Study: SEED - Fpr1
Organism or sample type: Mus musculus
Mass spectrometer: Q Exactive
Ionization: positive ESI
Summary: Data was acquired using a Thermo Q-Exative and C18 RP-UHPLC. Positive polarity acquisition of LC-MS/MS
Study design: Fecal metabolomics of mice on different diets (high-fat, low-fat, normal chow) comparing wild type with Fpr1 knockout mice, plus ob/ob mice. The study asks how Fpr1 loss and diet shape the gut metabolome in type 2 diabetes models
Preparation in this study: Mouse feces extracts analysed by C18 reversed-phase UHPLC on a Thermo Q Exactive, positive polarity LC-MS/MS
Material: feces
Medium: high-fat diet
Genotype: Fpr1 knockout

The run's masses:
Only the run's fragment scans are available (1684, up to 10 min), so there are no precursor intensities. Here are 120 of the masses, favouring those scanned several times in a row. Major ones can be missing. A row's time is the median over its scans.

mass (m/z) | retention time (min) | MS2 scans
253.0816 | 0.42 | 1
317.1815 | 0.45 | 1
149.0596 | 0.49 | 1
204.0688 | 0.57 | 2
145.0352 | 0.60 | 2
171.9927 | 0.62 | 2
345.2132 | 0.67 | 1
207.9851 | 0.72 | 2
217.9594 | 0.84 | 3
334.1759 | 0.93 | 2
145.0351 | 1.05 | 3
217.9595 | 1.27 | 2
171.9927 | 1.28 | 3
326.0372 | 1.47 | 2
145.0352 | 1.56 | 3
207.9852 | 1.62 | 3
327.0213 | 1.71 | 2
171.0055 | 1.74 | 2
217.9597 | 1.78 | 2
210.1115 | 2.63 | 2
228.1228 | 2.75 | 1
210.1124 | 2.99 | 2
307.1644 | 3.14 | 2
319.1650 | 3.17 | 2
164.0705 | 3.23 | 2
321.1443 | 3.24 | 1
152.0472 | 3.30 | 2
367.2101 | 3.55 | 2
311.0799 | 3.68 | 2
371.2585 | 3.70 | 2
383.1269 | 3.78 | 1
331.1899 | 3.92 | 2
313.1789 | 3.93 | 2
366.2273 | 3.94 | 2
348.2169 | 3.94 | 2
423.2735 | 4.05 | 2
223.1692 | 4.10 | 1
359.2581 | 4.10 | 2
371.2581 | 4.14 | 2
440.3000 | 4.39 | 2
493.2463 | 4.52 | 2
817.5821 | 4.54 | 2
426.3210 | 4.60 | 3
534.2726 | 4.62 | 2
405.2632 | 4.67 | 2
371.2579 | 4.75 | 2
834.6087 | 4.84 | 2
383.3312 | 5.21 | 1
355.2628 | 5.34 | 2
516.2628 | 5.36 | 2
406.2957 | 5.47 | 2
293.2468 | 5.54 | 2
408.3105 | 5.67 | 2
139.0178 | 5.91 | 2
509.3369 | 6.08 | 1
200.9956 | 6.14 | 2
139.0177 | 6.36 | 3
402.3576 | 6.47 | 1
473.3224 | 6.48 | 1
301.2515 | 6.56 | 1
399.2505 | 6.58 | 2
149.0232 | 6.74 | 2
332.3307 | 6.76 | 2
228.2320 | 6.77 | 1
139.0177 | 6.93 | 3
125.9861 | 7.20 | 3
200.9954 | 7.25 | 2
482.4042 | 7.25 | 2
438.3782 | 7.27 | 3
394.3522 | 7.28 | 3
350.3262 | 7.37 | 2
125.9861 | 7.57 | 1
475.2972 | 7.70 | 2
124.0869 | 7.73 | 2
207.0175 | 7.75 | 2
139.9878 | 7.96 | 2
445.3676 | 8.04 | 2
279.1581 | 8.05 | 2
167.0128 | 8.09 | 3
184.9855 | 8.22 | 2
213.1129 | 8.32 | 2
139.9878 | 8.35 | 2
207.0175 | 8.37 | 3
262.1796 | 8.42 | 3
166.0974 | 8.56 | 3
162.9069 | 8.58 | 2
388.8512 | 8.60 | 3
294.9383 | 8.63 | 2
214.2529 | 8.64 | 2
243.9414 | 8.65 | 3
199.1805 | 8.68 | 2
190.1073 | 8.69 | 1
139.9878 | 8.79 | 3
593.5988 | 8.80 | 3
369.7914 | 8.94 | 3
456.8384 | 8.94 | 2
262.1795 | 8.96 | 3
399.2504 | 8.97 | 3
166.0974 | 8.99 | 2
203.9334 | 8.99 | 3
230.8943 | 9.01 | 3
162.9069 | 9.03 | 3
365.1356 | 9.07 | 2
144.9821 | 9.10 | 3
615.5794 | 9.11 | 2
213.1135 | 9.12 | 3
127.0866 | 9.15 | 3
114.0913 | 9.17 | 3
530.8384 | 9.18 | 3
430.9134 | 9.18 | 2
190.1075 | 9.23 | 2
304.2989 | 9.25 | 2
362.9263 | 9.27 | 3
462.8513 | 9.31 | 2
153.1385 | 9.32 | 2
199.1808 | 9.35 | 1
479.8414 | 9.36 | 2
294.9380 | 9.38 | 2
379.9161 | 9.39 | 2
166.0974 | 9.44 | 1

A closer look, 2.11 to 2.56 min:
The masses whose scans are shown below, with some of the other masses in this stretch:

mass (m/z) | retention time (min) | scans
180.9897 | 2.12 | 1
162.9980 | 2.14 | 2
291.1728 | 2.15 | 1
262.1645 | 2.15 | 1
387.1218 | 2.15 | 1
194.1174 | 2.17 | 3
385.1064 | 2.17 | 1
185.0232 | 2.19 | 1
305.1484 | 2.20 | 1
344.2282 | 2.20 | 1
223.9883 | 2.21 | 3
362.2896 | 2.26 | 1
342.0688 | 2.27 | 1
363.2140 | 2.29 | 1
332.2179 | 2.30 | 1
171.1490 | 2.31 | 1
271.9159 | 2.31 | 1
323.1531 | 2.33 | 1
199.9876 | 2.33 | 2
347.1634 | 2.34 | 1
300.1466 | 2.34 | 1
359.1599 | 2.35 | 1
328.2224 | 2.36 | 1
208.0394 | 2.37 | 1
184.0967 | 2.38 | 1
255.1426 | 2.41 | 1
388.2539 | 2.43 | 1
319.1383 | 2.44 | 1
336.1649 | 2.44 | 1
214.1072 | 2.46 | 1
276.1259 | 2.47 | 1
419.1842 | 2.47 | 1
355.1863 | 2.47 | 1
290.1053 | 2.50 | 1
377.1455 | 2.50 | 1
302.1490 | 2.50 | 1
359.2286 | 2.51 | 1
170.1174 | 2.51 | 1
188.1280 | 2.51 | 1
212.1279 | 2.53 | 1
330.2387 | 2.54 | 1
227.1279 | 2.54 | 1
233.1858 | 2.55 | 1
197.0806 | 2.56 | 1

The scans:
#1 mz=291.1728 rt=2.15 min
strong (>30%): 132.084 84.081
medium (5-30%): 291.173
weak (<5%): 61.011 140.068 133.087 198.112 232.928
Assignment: Likely formula C13H26N2O3S ([M+H]+, ion C13H27N2O3S+). (p = 1.00). Class: Carboxylic acids and derivatives.
Assigned peaks:
291.173 = C13H27N2O3S+ (precursor)
132.084 = C6H14NS+
84.081 = C5H10N+

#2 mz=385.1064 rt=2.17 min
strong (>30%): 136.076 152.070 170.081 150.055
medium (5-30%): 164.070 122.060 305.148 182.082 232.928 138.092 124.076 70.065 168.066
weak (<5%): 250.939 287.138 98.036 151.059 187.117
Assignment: Candidate ion formulas, none certain: C16H21N2O7S+ 0.69. If right, neutral C16H20N2O7S, [M+H]+. Under C16H21N2O7S+: fragment formulas: 305.148 C16H21N2O4+, 182.082 C9H12NO3+, 170.081 C8H12NO3+, 168.066 C8H10NO3+, 164.070 C9H10NO2+, 152.070 C8H10NO2+, 150.055 C8H8NO2+, 138.092 C8H12NO+, 136.076 C8H10NO+, 124.076 C7H10NO+, 122.060 C7H8NO+, 70.065 C4H8N+.

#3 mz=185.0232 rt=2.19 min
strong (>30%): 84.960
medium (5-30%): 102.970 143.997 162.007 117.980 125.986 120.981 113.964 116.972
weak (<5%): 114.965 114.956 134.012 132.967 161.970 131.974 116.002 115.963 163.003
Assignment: Likely calcium adduct ion: CaC5H9N2O3+. (p = 0.93)

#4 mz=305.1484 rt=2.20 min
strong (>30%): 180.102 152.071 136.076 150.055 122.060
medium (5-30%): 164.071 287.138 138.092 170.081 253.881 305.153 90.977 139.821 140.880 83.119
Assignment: Candidate ion formulas, none certain: C16H21N2O4+ 0.78. If right, neutral C16H20N2O4, [M+H]+. Under C16H21N2O4+: fragments: 287.138 C16H19N2O3+, 180.102 C10H14NO2+, 170.081 C8H12NO3+, 164.071 C9H10NO2+, 152.071 C8H10NO2+, 150.055 C8H8NO2+, 138.092 C8H12NO+, 136.076 C8H10NO+, 122.060 C7H8NO+. Losses from the precursor: H2O to 287.138.

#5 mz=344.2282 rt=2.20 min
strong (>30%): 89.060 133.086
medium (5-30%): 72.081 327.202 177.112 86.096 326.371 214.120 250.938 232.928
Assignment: Ion formula C14H34NO8+; adduct and structure open. (p = 1.00). Class: Organooxygen compounds.
Assigned peaks:
327.202 = C14H31O8+ (NH3 lost)
177.112 = C8H17O4+
133.086 = C6H13O3+
89.060 = C4H9O2+

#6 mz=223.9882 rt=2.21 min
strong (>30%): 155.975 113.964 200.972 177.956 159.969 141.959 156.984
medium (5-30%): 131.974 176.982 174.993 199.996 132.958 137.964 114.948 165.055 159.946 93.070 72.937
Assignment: Likely inorganic or metal-containing ion. (p = 0.80)

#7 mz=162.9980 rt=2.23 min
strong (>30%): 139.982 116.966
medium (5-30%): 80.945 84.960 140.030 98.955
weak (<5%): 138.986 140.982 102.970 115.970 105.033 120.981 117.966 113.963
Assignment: Likely inorganic or metal-containing ion. (p = 0.80)

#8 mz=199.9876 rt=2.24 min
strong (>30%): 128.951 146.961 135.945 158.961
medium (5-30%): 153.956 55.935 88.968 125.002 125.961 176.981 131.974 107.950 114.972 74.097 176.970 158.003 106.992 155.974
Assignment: Likely inorganic or metal-containing ion. (p = 0.80)

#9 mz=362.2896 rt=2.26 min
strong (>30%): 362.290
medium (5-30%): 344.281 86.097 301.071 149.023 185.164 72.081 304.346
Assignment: Tentative composition C19H40NO5+.

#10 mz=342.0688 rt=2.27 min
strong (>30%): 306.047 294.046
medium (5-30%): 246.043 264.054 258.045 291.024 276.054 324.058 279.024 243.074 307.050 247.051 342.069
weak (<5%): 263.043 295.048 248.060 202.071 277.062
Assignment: Losses from the precursor: H2O to 324.058, 2 H2O to 306.047.

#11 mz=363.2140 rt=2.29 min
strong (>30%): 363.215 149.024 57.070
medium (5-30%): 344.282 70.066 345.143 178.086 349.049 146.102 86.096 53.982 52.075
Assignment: Tentative composition C16H32N3O4S+. What was isolated is the M+1 isotope of that ion. (p = 0.60)

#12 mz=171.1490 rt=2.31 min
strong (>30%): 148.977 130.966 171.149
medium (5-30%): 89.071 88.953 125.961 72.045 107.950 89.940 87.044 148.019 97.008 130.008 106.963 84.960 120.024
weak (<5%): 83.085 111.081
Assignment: Tentative composition C9H19N2O+. Much of the strong signal is not assigned to this ion.

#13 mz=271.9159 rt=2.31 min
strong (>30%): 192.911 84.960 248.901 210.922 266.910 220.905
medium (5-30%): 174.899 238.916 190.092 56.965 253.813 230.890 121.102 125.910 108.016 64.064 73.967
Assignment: Likely inorganic or metal-containing ion. (p = 0.80)

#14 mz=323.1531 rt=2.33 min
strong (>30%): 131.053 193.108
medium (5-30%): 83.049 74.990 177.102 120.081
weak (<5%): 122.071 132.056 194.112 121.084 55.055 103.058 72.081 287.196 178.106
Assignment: Candidate ion formulas, none certain: C15H23N4O2S+ 0.68. If right, neutral C15H22N4O2S, [M+H]+. Under C15H23N4O2S+: assigned ions: 193.108 C9H13N4O+, 177.102 C10H13N2O+, 131.053 C6H11OS+, 122.071 C6H8N3+, 120.081 C8H10N+, 83.049 C5H7O+, 74.990 C2H3OS+.

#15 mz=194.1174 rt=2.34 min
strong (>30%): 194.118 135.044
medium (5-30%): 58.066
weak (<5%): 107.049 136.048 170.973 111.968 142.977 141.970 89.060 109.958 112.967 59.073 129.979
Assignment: Tentatively (4-carboxyphenyl)methyl-trimethylazanium, C[N+](C)(C)Cc1ccc(C(=O)O)cc1 (C11H16NO2, [M]+). (p = 0.58).
Chance of each structure for C11H16NO2 [M]+:
(4-carboxyphenyl)methyl-trimethylazanium, C[N+](C)(C)Cc1ccc(C(=O)O)cc1, p=58%
(3-carboxyphenyl)methyl-trimethylazanium, C[N+](C)(C)Cc1cccc(C(=O)O)c1, p=6%
something else, p=36%
Assigned peaks:
194.118 = C11H16NO2+ (precursor)
135.044 = C8H7O2+ (C3H9N lost)
107.049 = C7H7O+ (C4H9NO lost)
58.066 = C3H8N+

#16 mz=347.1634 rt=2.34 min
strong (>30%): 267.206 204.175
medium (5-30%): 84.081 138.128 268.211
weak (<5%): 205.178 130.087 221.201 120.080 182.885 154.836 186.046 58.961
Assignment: Candidate ion formulas, none certain: C15H27N2O5S+ 0.72. If right, neutral C15H26N2O5S, [M+H]+. Under C15H27N2O5S+: assigned product ions: 267.206 C15H27N2O2+, 204.175 C14H22N+, 138.128 C9H16N+, 84.081 C5H10N+. Losses from the precursor: SO3 to 267.206.

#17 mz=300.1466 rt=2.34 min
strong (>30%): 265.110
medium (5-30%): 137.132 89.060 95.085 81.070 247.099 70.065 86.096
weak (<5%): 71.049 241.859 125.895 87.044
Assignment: Tentative composition C11H26NO6S+. (p = 0.73).
Assigned peaks:
265.110 = C11H21O5S+ (H2O + NH3 lost)
137.132 = C10H17+
95.085 = C7H11+
89.060 = C4H9O2+
81.070 = C6H9+
71.049 = C4H7O+

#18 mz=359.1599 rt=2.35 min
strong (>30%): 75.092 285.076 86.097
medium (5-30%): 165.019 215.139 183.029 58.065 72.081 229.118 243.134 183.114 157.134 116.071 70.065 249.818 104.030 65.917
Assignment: Candidate ion formulas, none certain: C19H23N2O5+ 0.89. If right, neutral C19H22N2O5, [M+H]+. Under C19H23N2O5+: fragment formulas: 285.076 C16H13O5+, 243.134 C11H19N2O4+, 229.118 C10H17N2O4+, 183.114 C9H15N2O2+, 183.029 C8H7O5+, 165.019 C8H5O4+, 157.134 C8H17N2O+, 116.071 C5H10NO2+, 86.097 C5H12N+, 75.092 C3H11N2+, 72.081 C4H10N+, 70.065 C4H8N+, 58.065 C3H8N+.

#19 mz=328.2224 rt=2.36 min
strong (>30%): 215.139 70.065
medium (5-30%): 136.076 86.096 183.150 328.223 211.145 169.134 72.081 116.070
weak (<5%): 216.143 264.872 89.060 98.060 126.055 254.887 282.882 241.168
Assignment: [M+H]+ of C16H29N3O4; a weak lead is Ile-Pro-Val, CCC(C)C(N)C(=O)N1CCCC1C(=O)NC(C(=O)O)C(C)C or something close to it. (p = 0.52).
Assigned peaks:
328.223 = C16H30N3O4+ (precursor)
215.139 = C10H19N2O3+
211.145 = C11H19N2O2+
183.150 = C10H19N2O+
169.134 = C9H17N2O+
136.076 = C8H10NO+
116.070 = C5H10NO2+
86.096 = C5H12N+
72.081 = C4H10N+
70.065 = C4H8N+

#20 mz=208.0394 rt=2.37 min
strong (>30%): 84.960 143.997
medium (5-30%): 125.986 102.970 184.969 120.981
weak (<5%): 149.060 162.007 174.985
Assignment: Likely calcium adduct ion: CaC7H10N3O2+. (p = 0.80)

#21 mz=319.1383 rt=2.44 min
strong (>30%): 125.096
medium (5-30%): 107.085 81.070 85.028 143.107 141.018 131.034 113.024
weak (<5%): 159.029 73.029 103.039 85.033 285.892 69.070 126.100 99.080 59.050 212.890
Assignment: Ion formula C14H23O8+; adduct and structure open. (p = 0.99).
Assigned peaks:
143.107 = C8H15O2+
141.018 = C6H5O4+
131.034 = C5H7O4+
125.096 = C8H13O+
113.024 = C5H5O3+
107.085 = C8H11+
85.028 = C4H5O2+
81.070 = C6H9+

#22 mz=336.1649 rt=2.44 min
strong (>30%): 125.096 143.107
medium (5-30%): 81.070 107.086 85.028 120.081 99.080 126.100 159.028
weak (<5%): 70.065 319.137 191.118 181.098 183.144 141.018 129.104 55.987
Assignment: Likely formula C14H22O8 ([M+NH4]+, ion C14H26NO8+). (p = 0.96).
Assigned peaks:
159.028 = C6H7O5+
143.107 = C8H15O2+
125.096 = C8H13O+
107.086 = C8H11+
99.080 = C6H11O+
85.028 = C4H5O2+
81.070 = C6H9+

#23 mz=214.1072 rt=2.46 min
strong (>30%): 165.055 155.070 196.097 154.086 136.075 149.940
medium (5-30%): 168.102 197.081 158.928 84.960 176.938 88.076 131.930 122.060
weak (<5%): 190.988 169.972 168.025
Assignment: Ion formula C10H16NO4+; adduct and structure open. (p = 1.00).
Assigned peaks:
197.081 = C10H13O4+ (NH3 lost)
196.097 = C10H14NO3+ (H2O lost)
168.102 = C9H14NO2+ (CH2O2 lost)
165.055 = C9H9O3+
155.070 = C8H11O3+ (C2H5NO lost)
154.086 = C8H12NO2+ (C2H4O2 lost)
136.075 = C8H10NO+ (C2H6O3 lost)
122.060 = C7H8NO+ (C3H8O3 lost)
88.076 = C4H10NO+

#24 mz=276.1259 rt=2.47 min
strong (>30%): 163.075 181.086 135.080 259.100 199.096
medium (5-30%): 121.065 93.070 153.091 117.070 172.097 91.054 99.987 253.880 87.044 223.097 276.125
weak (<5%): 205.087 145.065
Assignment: Likely formula C12H18O4S ([M+NH4]+, ion C12H22NO4S+). (p = 0.92).
Assigned peaks:
276.125 = C12H22NO4S+ (precursor)
259.100 = C12H19O4S+ (NH3 lost)
199.096 = C10H15O4+ (C2H7NS lost)
181.086 = C10H13O3+
172.097 = C8H14NO3+
163.075 = C10H11O2+
153.091 = C9H13O2+
145.065 = C10H9O+
135.080 = C9H11O+
121.065 = C8H9O+
117.070 = C9H9+
93.070 = C7H9+
91.054 = C7H7+
87.044 = C4H7O2+

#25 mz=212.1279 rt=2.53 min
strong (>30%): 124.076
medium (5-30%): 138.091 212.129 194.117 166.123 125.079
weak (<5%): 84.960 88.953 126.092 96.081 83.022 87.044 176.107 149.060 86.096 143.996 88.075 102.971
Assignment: Ion formula C11H18NO3+; adduct and structure open. (p = 1.00).
Assigned peaks:
212.129 = C11H18NO3+ (precursor)
194.117 = C11H16NO2+ (H2O lost)
166.123 = C10H16NO+ (CH2O2 lost)
138.091 = C8H12NO+ (C3H6O2 lost)
124.076 = C7H10NO+ (C4H8O2 lost)

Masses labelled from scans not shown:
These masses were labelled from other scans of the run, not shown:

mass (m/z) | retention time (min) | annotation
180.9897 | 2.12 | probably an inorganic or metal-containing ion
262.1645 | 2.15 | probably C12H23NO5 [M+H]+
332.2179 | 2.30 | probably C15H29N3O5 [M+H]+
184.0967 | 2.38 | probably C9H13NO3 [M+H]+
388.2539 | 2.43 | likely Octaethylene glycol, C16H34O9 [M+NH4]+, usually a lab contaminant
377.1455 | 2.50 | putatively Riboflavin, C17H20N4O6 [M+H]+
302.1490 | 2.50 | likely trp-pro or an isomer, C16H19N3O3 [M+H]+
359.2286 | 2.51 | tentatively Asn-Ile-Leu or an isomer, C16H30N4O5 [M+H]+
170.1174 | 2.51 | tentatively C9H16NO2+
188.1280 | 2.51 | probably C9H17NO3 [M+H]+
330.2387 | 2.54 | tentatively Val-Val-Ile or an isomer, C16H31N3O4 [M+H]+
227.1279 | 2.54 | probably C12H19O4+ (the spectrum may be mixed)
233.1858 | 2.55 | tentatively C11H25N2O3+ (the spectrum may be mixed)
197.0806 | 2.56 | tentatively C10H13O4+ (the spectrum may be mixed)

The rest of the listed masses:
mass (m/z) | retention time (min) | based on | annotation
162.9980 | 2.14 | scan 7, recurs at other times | probably an inorganic or metal-containing ion (perhaps background, or a peak's tail)
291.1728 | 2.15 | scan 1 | probably C13H26N2O3S [M+H]+
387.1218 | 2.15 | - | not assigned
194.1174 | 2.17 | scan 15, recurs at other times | tentatively (4-carboxyphenyl)methyl-trimethylazanium, C11H16NO2 [M]+, usually a lab contaminant (perhaps background, or a peak's tail)
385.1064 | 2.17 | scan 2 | not assigned
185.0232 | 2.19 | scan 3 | probably a calcium adduct ion
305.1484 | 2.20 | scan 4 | not assigned
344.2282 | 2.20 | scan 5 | C14H34NO8+
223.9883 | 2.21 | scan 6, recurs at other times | probably an inorganic or metal-containing ion (perhaps background, or a peak's tail)
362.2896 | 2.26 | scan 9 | tentatively C19H40NO5+
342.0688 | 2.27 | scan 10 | not assigned
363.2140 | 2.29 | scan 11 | perhaps an isotope peak of C16H32N3O4S+
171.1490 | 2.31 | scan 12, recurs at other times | tentatively C9H19N2O+ (the spectrum may be mixed) (perhaps background, or a peak's tail)
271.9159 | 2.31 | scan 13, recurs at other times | probably an inorganic or metal-containing ion (perhaps background, or a peak's tail)
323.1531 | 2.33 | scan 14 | not assigned
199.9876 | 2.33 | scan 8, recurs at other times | probably an inorganic or metal-containing ion (perhaps background, or a peak's tail)
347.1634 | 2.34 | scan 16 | not assigned
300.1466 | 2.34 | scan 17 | tentatively C11H26NO6S+
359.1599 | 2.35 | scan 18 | not assigned
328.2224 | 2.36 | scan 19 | tentatively Ile-Pro-Val or an isomer, C16H29N3O4 [M+H]+
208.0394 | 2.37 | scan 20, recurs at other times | probably a calcium adduct ion (perhaps background, or a peak's tail)
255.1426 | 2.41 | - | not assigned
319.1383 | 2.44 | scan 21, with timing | probably [M+H]+ of the molecule that gives 336.1649 (C14H22O8)
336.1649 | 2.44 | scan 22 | probably C14H22O8 [M+NH4]+
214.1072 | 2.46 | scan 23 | C10H16NO4+
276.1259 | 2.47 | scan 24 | probably C12H18O4S [M+NH4]+
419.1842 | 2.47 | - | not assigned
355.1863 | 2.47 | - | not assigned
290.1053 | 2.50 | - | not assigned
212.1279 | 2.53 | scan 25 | C11H18NO3+

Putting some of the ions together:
- At 2.44 min, 2 masses probably come from one molecule, C14H22O8: 336.1649 [M+NH4]+ and 319.1383 [M+H]+.